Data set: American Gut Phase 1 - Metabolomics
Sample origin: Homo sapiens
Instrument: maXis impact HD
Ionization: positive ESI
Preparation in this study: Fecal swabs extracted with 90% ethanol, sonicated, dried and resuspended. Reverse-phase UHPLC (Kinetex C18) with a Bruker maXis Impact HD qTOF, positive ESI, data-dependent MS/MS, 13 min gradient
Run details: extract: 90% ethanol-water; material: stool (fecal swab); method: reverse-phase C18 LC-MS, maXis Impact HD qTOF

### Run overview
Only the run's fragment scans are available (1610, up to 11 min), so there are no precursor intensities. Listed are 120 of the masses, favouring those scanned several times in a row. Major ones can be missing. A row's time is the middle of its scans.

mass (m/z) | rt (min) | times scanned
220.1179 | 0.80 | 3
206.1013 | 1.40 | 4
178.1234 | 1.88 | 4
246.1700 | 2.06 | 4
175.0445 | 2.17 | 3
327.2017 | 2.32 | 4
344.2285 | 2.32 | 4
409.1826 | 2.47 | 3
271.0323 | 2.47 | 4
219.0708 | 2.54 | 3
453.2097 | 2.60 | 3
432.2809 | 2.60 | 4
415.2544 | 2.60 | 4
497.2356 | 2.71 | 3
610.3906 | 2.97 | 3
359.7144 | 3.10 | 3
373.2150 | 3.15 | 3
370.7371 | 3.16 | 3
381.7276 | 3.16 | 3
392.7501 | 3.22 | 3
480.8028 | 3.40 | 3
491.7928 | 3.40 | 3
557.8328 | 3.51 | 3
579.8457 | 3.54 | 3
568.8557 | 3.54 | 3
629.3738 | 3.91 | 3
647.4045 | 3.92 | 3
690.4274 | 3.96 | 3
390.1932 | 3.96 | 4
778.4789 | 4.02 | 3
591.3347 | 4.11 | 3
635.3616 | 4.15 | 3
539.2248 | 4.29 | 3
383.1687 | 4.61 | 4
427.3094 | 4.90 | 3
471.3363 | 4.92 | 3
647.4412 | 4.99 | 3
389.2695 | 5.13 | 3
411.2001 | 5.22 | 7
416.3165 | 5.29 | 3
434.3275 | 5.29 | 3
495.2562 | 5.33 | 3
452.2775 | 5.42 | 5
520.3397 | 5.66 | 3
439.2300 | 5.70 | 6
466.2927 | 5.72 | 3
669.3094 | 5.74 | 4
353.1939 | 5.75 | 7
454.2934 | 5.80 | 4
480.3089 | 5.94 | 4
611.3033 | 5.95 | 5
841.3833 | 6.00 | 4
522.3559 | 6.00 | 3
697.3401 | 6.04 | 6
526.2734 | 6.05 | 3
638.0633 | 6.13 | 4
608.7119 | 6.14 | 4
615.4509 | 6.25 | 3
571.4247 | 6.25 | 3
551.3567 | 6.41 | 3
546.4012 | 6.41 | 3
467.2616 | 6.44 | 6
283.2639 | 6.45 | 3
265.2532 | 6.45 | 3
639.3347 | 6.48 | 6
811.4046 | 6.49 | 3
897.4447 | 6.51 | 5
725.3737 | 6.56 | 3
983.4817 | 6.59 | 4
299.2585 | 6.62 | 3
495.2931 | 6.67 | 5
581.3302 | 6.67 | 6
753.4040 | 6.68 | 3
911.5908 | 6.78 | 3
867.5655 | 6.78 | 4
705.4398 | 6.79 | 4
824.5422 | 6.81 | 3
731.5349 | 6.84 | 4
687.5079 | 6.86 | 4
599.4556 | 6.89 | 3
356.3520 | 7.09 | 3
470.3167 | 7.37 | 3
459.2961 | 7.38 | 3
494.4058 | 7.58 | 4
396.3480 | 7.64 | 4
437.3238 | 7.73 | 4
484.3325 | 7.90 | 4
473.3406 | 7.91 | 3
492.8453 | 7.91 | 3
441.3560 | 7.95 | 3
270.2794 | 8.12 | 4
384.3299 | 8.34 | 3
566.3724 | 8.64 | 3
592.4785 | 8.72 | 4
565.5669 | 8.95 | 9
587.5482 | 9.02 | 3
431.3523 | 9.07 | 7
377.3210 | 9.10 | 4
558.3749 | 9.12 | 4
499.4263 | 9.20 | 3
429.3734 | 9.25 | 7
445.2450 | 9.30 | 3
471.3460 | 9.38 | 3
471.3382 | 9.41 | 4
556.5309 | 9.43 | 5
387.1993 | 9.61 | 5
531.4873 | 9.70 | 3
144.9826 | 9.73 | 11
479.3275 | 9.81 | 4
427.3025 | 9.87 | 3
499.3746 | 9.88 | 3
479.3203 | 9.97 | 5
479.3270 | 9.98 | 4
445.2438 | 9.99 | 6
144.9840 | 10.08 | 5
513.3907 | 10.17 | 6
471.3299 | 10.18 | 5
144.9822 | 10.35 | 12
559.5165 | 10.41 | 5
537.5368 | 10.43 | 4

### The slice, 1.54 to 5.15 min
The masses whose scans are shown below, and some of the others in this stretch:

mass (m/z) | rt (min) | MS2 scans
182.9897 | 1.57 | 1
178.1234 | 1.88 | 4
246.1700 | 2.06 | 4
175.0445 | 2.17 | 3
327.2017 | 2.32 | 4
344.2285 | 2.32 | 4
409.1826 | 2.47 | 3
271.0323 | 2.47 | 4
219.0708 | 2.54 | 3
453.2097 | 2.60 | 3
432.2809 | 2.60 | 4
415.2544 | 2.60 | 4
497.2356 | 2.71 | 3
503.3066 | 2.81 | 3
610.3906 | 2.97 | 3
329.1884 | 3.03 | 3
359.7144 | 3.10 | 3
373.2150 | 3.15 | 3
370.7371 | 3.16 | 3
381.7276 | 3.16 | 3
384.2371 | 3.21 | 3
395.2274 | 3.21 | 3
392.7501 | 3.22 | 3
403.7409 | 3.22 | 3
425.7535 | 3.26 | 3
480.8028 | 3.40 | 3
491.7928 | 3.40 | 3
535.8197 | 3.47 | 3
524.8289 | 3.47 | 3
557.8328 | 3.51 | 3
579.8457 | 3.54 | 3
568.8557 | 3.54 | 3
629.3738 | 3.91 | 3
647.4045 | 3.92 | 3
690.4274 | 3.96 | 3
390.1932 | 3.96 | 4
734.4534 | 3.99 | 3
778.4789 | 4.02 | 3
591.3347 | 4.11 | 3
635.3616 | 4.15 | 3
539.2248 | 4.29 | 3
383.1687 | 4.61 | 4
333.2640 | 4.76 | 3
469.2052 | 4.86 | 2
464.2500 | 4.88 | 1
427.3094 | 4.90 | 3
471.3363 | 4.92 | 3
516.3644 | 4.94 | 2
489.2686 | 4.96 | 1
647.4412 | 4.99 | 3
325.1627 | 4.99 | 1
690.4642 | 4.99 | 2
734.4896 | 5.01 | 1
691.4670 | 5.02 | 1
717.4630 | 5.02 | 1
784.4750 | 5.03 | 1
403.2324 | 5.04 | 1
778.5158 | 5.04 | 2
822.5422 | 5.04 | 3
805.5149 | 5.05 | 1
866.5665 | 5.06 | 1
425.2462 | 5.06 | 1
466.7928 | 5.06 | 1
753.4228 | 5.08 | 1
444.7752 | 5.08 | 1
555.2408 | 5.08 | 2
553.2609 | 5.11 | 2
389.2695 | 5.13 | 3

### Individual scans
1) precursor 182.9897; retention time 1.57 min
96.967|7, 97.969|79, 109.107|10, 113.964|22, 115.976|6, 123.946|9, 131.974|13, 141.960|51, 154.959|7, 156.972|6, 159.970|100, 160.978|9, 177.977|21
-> Likely inorganic or metal-containing ion. (p = 0.80)

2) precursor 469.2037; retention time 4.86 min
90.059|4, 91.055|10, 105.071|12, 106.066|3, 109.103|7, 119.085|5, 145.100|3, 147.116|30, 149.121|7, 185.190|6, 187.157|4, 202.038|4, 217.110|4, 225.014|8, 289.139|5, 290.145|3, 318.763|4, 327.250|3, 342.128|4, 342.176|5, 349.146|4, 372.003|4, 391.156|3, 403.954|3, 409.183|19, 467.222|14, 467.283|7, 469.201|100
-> Neutral losses: C2H4O2 to 409.183, C6H6 to 391.156, C12H20O10 to 145.100. Low-mass fragments fit 147.116 C11H15+, 119.085 C9H11+, 106.066 C7H8N+, 105.071 C8H9+, 91.055 C7H7+. Often a marker: 91.055 (benzyl or tropylium); isomers are possible. No formula scored well. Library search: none.

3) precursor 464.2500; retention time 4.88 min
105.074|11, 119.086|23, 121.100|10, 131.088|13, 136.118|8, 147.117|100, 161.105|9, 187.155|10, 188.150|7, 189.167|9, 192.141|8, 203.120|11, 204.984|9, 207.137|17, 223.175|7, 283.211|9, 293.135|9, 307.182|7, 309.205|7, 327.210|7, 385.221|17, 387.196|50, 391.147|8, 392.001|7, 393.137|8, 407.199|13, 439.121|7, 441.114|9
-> Likely formula C21H34O10 ([M+NH4]+, ion C21H38NO10+). This scan alone may not settle the call. (p = 0.86).
Peak formulas, by exact mass:
- 385.221 C20H33O7+ (loss of CH5NO3)
- 309.205 C18H29O4+
- 147.117 C11H15+
- 119.086 C9H11+

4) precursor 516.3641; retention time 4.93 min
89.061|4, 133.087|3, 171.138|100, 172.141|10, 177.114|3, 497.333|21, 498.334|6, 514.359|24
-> Formula candidates: C26H50N3O7+, score 0.22. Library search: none.

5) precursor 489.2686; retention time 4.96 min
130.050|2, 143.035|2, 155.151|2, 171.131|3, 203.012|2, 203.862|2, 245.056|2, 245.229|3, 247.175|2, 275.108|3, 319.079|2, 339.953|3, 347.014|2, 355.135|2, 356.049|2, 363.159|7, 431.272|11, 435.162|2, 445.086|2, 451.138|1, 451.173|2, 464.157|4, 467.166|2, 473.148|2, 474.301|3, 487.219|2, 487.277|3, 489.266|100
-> Ion formula probably C22H42NaO10+. This scan alone may not settle the call.

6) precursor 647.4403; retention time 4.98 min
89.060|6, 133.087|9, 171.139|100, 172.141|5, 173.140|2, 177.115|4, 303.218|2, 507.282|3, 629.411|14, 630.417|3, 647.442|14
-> Low-mass fragments fit 171.139 C10H19O2+, 89.060 C4H9O2+. Formula candidates: C40H59N2O5+, score 0.19. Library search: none.

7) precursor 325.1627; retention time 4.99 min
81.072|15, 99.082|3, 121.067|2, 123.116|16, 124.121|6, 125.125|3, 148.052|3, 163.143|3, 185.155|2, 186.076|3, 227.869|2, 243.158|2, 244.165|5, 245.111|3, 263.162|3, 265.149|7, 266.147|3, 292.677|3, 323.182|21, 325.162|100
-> Ion formula probably C15H26NaO6+. This scan alone may not settle the call.

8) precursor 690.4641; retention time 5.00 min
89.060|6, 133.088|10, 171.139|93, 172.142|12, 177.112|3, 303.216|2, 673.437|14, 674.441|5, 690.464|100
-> [M+NH4]+ of C32H64O14, probably CCCCCCCC(=O)OCCOCCOCCOCCOCCOCCOCCOCCOCCOCCOCCOCCO. (p = 0.78). Class: Fatty Acyls.
Peak formulas, by exact mass:
- 690.464 C32H68NO14+ precursor
- 673.437 C32H65O14+ (loss of NH3)
- 171.139 C10H19O2+ (*CCOC(=O)CCCCCCC)
- 89.060 C4H9O2+ (*CCOCCO)
Chance of each structure for C32H64O14 [M+NH4]+:
- CCCCCCCC(=O)OCCOCCOCCOCCOCCOCCOCCOCCOCCOCCOCCOCCO (78%)
- something else (22%)

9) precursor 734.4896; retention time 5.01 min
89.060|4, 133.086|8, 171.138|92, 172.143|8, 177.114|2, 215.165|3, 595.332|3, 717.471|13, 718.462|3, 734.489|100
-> [M+NH4]+ of C34H68O15, probably CCCCCCCC(=O)OCCOCCOCCOCCOCCOCCOCCOCCOCCOCCOCCOCCOCCO. (p = 0.74). Class: Fatty Acyls.
Peak formulas, by exact mass:
- 734.489 C34H72NO15+ precursor
- 171.138 C10H19O2+ (*CCOC(=O)CCCCCCC)
- 89.060 C4H9O2+ (*CCOCCO)
Chance of each structure for C34H68O15 [M+NH4]+:
- CCCCCCCC(=O)OCCOCCOCCOCCOCCOCCOCCOCCOCCOCCOCCOCCOCCO (74%)
- CCCCC(CC)C(=O)OCCOCCOCCOCCOCCOCCOCCOCCOCCOCCOCCOCCOCCO (4%)
- something else (22%)

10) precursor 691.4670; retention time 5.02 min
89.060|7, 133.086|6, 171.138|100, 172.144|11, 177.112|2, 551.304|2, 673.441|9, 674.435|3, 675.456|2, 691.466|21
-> Tentatively CCCCCCCC(=O)OCCOCCOCCOCCOCCOCCOCCOCCOCCOCCOCCOCCO (C32H64O14, [M+NH4]+). The selected precursor is its M+1 isotope peak. (p = 0.70)

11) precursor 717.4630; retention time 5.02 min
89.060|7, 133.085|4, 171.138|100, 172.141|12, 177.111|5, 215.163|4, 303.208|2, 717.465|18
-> Elutes with scan 9, and the two masses fit one molecule, C34H68O15, as [M+NH4]+ there and [M+H]+ here. That would make the ion C34H69O15+.
Peak formulas, by exact mass:
- 717.465 C34H69O15+ precursor
- 171.138 C10H19O2+
- 89.060 C4H9O2+
Chance of each structure for C34H68O15 [M+H]+:
- CCCCC(CC)C(=O)OCCOCCOCCOCCOCCOCCOCCOCCOCCOCCOCCOCCOCCO (10%)
- CCCCCCCC(=O)OCCOCCOCCOCCOCCOCCOCCOCCOCCOCCOCCOCCOCCO (9%)
- something else (81%)

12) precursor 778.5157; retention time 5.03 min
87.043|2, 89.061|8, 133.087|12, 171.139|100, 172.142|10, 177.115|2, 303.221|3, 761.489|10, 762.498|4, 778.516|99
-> [M+NH4]+ of C36H72O16, probably CCCCCCCC(=O)OCCOCCOCCOCCOCCOCCOCCOCCOCCOCCOCCOCCOCCOCCO. (p = 0.71).
Peak formulas, by exact mass:
- 778.516 C36H76NO16+ precursor
- 761.489 C36H73O16+ (loss of NH3)
- 171.139 C10H19O2+ (*CCOC(=O)CCCCCCC)
Chance of each structure for C36H72O16 [M+NH4]+:
- CCCCCCCC(=O)OCCOCCOCCOCCOCCOCCOCCOCCOCCOCCOCCOCCOCCOCCO (71%)
- CCCCC(CC)C(=O)OCCOCCOCCOCCOCCOCCOCCOCCOCCOCCOCCOCCOCCOCCO (4%)
- something else (25%)

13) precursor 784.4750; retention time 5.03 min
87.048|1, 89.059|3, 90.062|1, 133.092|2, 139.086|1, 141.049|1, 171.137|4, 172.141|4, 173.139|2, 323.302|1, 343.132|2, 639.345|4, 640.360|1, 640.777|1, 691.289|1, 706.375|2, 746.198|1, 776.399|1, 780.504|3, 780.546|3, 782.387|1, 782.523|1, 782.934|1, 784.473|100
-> Ion formula probably C36H72NaO16+. The selected precursor is its M+1 isotope peak.

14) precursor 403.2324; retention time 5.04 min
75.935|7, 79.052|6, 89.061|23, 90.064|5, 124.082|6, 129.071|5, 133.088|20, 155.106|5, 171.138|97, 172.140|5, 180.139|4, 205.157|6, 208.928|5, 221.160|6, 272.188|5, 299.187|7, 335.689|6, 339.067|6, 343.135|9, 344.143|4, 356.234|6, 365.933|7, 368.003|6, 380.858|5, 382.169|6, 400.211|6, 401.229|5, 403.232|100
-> Ion formula probably C20H35O8+. (p = 0.60).
Peak formulas, by exact mass:
- 403.232 C20H35O8+ precursor
- 299.187 C16H27O5+
- 171.138 C10H19O2+
- 129.071 C10H9+
- 89.061 C4H9O2+

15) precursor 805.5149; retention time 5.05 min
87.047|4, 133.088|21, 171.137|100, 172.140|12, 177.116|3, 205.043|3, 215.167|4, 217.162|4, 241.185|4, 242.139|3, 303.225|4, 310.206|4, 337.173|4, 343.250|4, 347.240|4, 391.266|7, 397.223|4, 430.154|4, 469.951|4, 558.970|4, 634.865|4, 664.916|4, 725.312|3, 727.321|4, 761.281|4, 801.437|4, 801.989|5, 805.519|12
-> Ion formula probably C38H77O17+. This scan alone may not settle the call. (p = 0.72).
Peak formulas, by exact mass:
- 805.519 C38H77O17+ precursor
- 397.223 C21H33O7+
- 391.266 C27H35O2+
- 171.137 C10H19O2+
Chance of each structure for C38H76O17 [M+H]+:
- CCCCC(CC)C(=O)OCCOCCOCCOCCOCCOCCOCCOCCOCCOCCOCCOCCOCCOCCOCCO (9%)
- CCCCCCCC(=O)OCCOCCOCCOCCOCCOCCOCCOCCOCCOCCOCCOCCOCCOCCOCCO (6%)
- something else (85%)

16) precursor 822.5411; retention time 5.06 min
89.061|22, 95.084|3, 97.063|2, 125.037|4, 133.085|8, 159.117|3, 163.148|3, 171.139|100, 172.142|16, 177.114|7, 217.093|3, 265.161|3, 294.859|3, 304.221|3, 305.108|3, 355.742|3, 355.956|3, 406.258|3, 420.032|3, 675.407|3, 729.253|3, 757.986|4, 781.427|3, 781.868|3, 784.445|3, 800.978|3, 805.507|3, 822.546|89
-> Tentatively CCCCCCCC(=O)OCCOCCOCCOCCOCCOCCOCCOCCOCCOCCOCCOCCOCCOCCOCCO (C38H76O17, [M+NH4]+). (p = 0.69).
Peak formulas, by exact mass:
- 822.546 C38H80NO17+ precursor
- 171.139 C10H19O2+
- 89.061 C4H9O2+
Chance of each structure for C38H76O17 [M+NH4]+:
- CCCCCCCC(=O)OCCOCCOCCOCCOCCOCCOCCOCCOCCOCCOCCOCCOCCOCCOCCO (69%)
- CCCCC(CC)C(=O)OCCOCCOCCOCCOCCOCCOCCOCCOCCOCCOCCOCCOCCOCCOCCO (4%)
- something else (27%)

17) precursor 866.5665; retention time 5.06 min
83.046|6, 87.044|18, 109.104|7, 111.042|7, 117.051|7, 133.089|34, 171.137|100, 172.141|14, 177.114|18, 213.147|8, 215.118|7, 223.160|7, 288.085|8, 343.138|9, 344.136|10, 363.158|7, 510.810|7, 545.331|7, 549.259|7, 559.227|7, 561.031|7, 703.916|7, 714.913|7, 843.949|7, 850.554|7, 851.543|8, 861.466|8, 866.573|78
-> Ion formula probably C40H84NO18+. (p = 0.88). Class: Fatty Acyls. This scan alone may not settle the call.
Peak formulas, by exact mass:
- 866.573 C40H84NO18+ precursor
- 363.158 C23H23O4+
- 344.136 C15H22NO8+
- 343.138 C16H23O8+
- 177.114 C11H15NO+•
- 171.137 C10H19O2+
- 87.044 C4H7O2+

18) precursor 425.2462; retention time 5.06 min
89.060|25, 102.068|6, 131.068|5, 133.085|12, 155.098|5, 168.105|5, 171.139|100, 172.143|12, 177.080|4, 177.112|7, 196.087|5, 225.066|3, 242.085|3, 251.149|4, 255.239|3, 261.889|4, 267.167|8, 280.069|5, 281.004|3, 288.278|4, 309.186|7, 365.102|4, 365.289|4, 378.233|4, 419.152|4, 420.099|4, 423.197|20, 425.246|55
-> Low-mass fragments fit 171.139 C10H19O2+, 89.060 C4H9O2+. Often a marker: 89.060 (polyethylene glycol unit); isomers are possible. No formula scored well. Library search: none.

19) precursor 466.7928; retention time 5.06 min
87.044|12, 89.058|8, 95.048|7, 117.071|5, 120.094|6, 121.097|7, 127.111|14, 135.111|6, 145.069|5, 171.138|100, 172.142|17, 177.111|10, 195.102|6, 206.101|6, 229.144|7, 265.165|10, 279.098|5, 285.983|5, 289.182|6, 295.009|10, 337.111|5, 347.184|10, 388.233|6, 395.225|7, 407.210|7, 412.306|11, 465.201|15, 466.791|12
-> Low-mass fragments fit 121.097 C4H13N2O2+, 87.044 C4H7O2+. No formula scored well. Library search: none.

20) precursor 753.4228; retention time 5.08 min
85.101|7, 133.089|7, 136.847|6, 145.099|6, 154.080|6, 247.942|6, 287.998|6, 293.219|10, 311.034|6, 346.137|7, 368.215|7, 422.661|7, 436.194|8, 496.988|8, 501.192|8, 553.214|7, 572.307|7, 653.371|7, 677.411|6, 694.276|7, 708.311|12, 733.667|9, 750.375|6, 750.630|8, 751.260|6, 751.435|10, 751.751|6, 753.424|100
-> Composition C34H66NaO16+; not identified further. This ion alone may not settle the call.

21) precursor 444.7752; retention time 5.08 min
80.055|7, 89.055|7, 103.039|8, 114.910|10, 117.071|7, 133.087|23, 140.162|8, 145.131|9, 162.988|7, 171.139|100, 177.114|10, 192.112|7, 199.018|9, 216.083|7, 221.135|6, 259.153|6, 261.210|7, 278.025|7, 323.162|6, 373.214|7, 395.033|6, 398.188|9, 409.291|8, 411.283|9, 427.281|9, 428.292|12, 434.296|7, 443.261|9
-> Low-mass fragments fit 171.139 C10H19O2+, 117.071 C9H9+, 103.039 C4H7O3+. No formula scored well. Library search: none.

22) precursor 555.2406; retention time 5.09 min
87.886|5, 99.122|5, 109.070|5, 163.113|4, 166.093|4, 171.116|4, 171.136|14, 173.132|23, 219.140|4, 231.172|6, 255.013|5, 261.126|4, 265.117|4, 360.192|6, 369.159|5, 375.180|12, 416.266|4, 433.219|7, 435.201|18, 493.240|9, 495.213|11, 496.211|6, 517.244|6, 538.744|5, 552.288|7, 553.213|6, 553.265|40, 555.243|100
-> Ion formula probably C25H40NaO12+. This scan alone may not settle the call.

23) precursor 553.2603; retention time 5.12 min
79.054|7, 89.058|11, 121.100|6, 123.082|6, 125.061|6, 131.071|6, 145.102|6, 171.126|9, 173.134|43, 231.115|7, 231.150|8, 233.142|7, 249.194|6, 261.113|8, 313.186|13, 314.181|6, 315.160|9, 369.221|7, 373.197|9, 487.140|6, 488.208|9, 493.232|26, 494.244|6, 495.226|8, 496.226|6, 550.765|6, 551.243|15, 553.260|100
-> Composition C26H42NaO11+; not identified further. This scan alone may not settle the call.

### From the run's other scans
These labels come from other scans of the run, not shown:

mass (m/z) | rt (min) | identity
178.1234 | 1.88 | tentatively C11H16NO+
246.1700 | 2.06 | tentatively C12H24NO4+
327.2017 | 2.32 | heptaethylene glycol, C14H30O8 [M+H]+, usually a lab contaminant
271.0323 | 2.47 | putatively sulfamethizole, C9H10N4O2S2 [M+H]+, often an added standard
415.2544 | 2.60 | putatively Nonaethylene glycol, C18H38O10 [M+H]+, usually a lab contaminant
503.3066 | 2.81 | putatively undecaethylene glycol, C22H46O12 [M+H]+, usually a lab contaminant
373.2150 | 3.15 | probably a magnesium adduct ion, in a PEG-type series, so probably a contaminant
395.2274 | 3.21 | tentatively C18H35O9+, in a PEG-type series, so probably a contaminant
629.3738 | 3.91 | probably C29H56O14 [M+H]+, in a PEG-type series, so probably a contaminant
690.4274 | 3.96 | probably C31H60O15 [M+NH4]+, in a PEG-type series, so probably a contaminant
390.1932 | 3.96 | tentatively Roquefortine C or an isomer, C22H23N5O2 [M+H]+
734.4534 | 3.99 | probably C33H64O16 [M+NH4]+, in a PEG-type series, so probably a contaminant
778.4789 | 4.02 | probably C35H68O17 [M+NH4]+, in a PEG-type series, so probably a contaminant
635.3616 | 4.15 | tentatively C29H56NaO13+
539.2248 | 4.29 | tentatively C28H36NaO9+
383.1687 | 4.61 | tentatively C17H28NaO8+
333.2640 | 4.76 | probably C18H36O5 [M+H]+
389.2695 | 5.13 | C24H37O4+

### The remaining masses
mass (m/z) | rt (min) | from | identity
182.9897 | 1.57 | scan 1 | probably an inorganic or metal-containing ion
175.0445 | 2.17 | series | probably a PEG-type polymer or detergent, one of a series 44.026 Da apart in neutral mass
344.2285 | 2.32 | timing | probably [M+NH4]+ of the molecule that gives 327.2017 (heptaethylene glycol), usually a lab contaminant
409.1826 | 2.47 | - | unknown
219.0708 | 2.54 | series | probably a PEG-type polymer or detergent, one of a series 44.026 Da apart in neutral mass
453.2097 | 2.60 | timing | probably [M+K]+ of the molecule that gives 415.2544 (putatively Nonaethylene glycol), usually a lab contaminant
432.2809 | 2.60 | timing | probably [M+NH4]+ of the molecule that gives 415.2544 (putatively Nonaethylene glycol), usually a lab contaminant
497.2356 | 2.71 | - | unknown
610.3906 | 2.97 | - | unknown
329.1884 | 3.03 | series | probably a PEG-type polymer or detergent, one of a series 44.026 Da apart in neutral mass
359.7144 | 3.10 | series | probably a PEG-type polymer or detergent, one of a series 44.026 Da apart in neutral mass
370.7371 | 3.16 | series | probably a PEG-type polymer or detergent, one of a series 44.026 Da apart in neutral mass
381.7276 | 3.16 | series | probably a PEG-type polymer or detergent, one of a series 44.026 Da apart in neutral mass
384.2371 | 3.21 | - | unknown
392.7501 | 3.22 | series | probably a PEG-type polymer or detergent, one of a series 44.026 Da apart in neutral mass
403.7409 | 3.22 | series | probably a PEG-type polymer or detergent, one of a series 44.026 Da apart in neutral mass
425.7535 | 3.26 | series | probably a PEG-type polymer or detergent, one of a series 44.026 Da apart in neutral mass
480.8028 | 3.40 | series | probably a PEG-type polymer or detergent, one of a series 44.026 Da apart in neutral mass
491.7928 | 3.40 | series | probably a PEG-type polymer or detergent, one of a series 44.026 Da apart in neutral mass
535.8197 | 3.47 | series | probably a PEG-type polymer or detergent, one of a series 44.026 Da apart in neutral mass
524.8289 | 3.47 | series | probably a PEG-type polymer or detergent, one of a series 44.026 Da apart in neutral mass
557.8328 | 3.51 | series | probably a PEG-type polymer or detergent, one of a series 44.026 Da apart in neutral mass
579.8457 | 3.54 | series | probably a PEG-type polymer or detergent, one of a series 44.026 Da apart in neutral mass
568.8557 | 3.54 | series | probably a PEG-type polymer or detergent, one of a series 44.026 Da apart in neutral mass
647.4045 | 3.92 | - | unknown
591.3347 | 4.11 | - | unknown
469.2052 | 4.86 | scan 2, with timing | probably [M+Na]+ of the molecule that gives 464.2500 (C21H34O10)
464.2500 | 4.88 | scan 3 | probably C21H34O10 [M+NH4]+
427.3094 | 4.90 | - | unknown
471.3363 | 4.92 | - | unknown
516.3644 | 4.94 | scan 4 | unknown
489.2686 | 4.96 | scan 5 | tentatively C22H42NaO10+
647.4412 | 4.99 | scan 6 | unknown
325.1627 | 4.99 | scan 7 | tentatively C15H26NaO6+
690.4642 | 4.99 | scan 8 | likely CCCCCCCC(=O)OCCOCCOCCOCCOCCOCCOCCOCCOCCOCCOCCOCCO, C32H64O14 [M+NH4]+, usually a lab contaminant
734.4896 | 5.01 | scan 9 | likely CCCCCCCC(=O)OCCOCCOCCOCCOCCOCCOCCOCCOCCOCCOCCOCCOCCO, C34H68O15 [M+NH4]+, usually a lab contaminant
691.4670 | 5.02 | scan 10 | perhaps an isotope peak of C32H68NO14+
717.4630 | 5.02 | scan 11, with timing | probably [M+H]+ of the molecule that gives 734.4896 (C34H68O15), usually a lab contaminant
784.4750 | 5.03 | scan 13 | perhaps an isotope peak of C36H72NaO16+
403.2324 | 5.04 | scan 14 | tentatively C20H35O8+
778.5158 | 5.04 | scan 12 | likely CCCCCCCC(=O)OCCOCCOCCOCCOCCOCCOCCOCCOCCOCCOCCOCCOCCOCCO, C36H72O16 [M+NH4]+, usually a lab contaminant
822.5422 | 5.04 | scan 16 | tentatively CCCCCCCC(=O)OCCOCCOCCOCCOCCOCCOCCOCCOCCOCCOCCOCCOCCOCCOCCO, C38H76O17 [M+NH4]+, usually a lab contaminant
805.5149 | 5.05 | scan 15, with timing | probably [M+H]+ of the molecule that gives 822.5422 (C38H76O17), usually a lab contaminant
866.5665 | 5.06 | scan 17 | tentatively C40H84NO18+, in a PEG-type series, so probably a contaminant
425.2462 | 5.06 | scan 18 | unknown
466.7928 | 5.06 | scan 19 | unknown
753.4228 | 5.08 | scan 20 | probably C34H66NaO16+
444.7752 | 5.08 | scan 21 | unknown
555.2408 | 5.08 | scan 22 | tentatively C25H40NaO12+
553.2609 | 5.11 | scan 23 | probably C26H42NaO11+

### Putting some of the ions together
- At 2.32 min, 2 masses probably come from one molecule, heptaethylene glycol (C14H30O8), usually a lab contaminant: 327.2017 [M+H]+ and 344.2285 [M+NH4]+.
- At 2.60 min, 3 masses probably come from one molecule, putatively Nonaethylene glycol (C18H38O10), usually a lab contaminant: 415.2544 [M+H]+, 432.2809 [M+NH4]+ and 453.2097 [M+K]+.
- At 4.88 min, 2 masses probably come from one molecule, C21H34O10: 464.2500 [M+NH4]+ and 469.2052 [M+Na]+.
- At 5.01 min, 2 masses probably come from one molecule, likely CCCCCCCC(=O)OCCOCCOCCOCCOCCOCCOCCOCCOCCOCCOCCOCCOCCO (C34H68O15), usually a lab contaminant: 734.4896 [M+NH4]+ and 717.4630 [M+H]+.
- At 5.04 min, 2 masses probably come from one molecule, tentatively CCCCCCCC(=O)OCCOCCOCCOCCOCCOCCOCCOCCOCCOCCOCCOCCOCCOCCOCCO (C38H76O17), usually a lab contaminant: 822.5422 [M+NH4]+ and 805.5149 [M+H]+.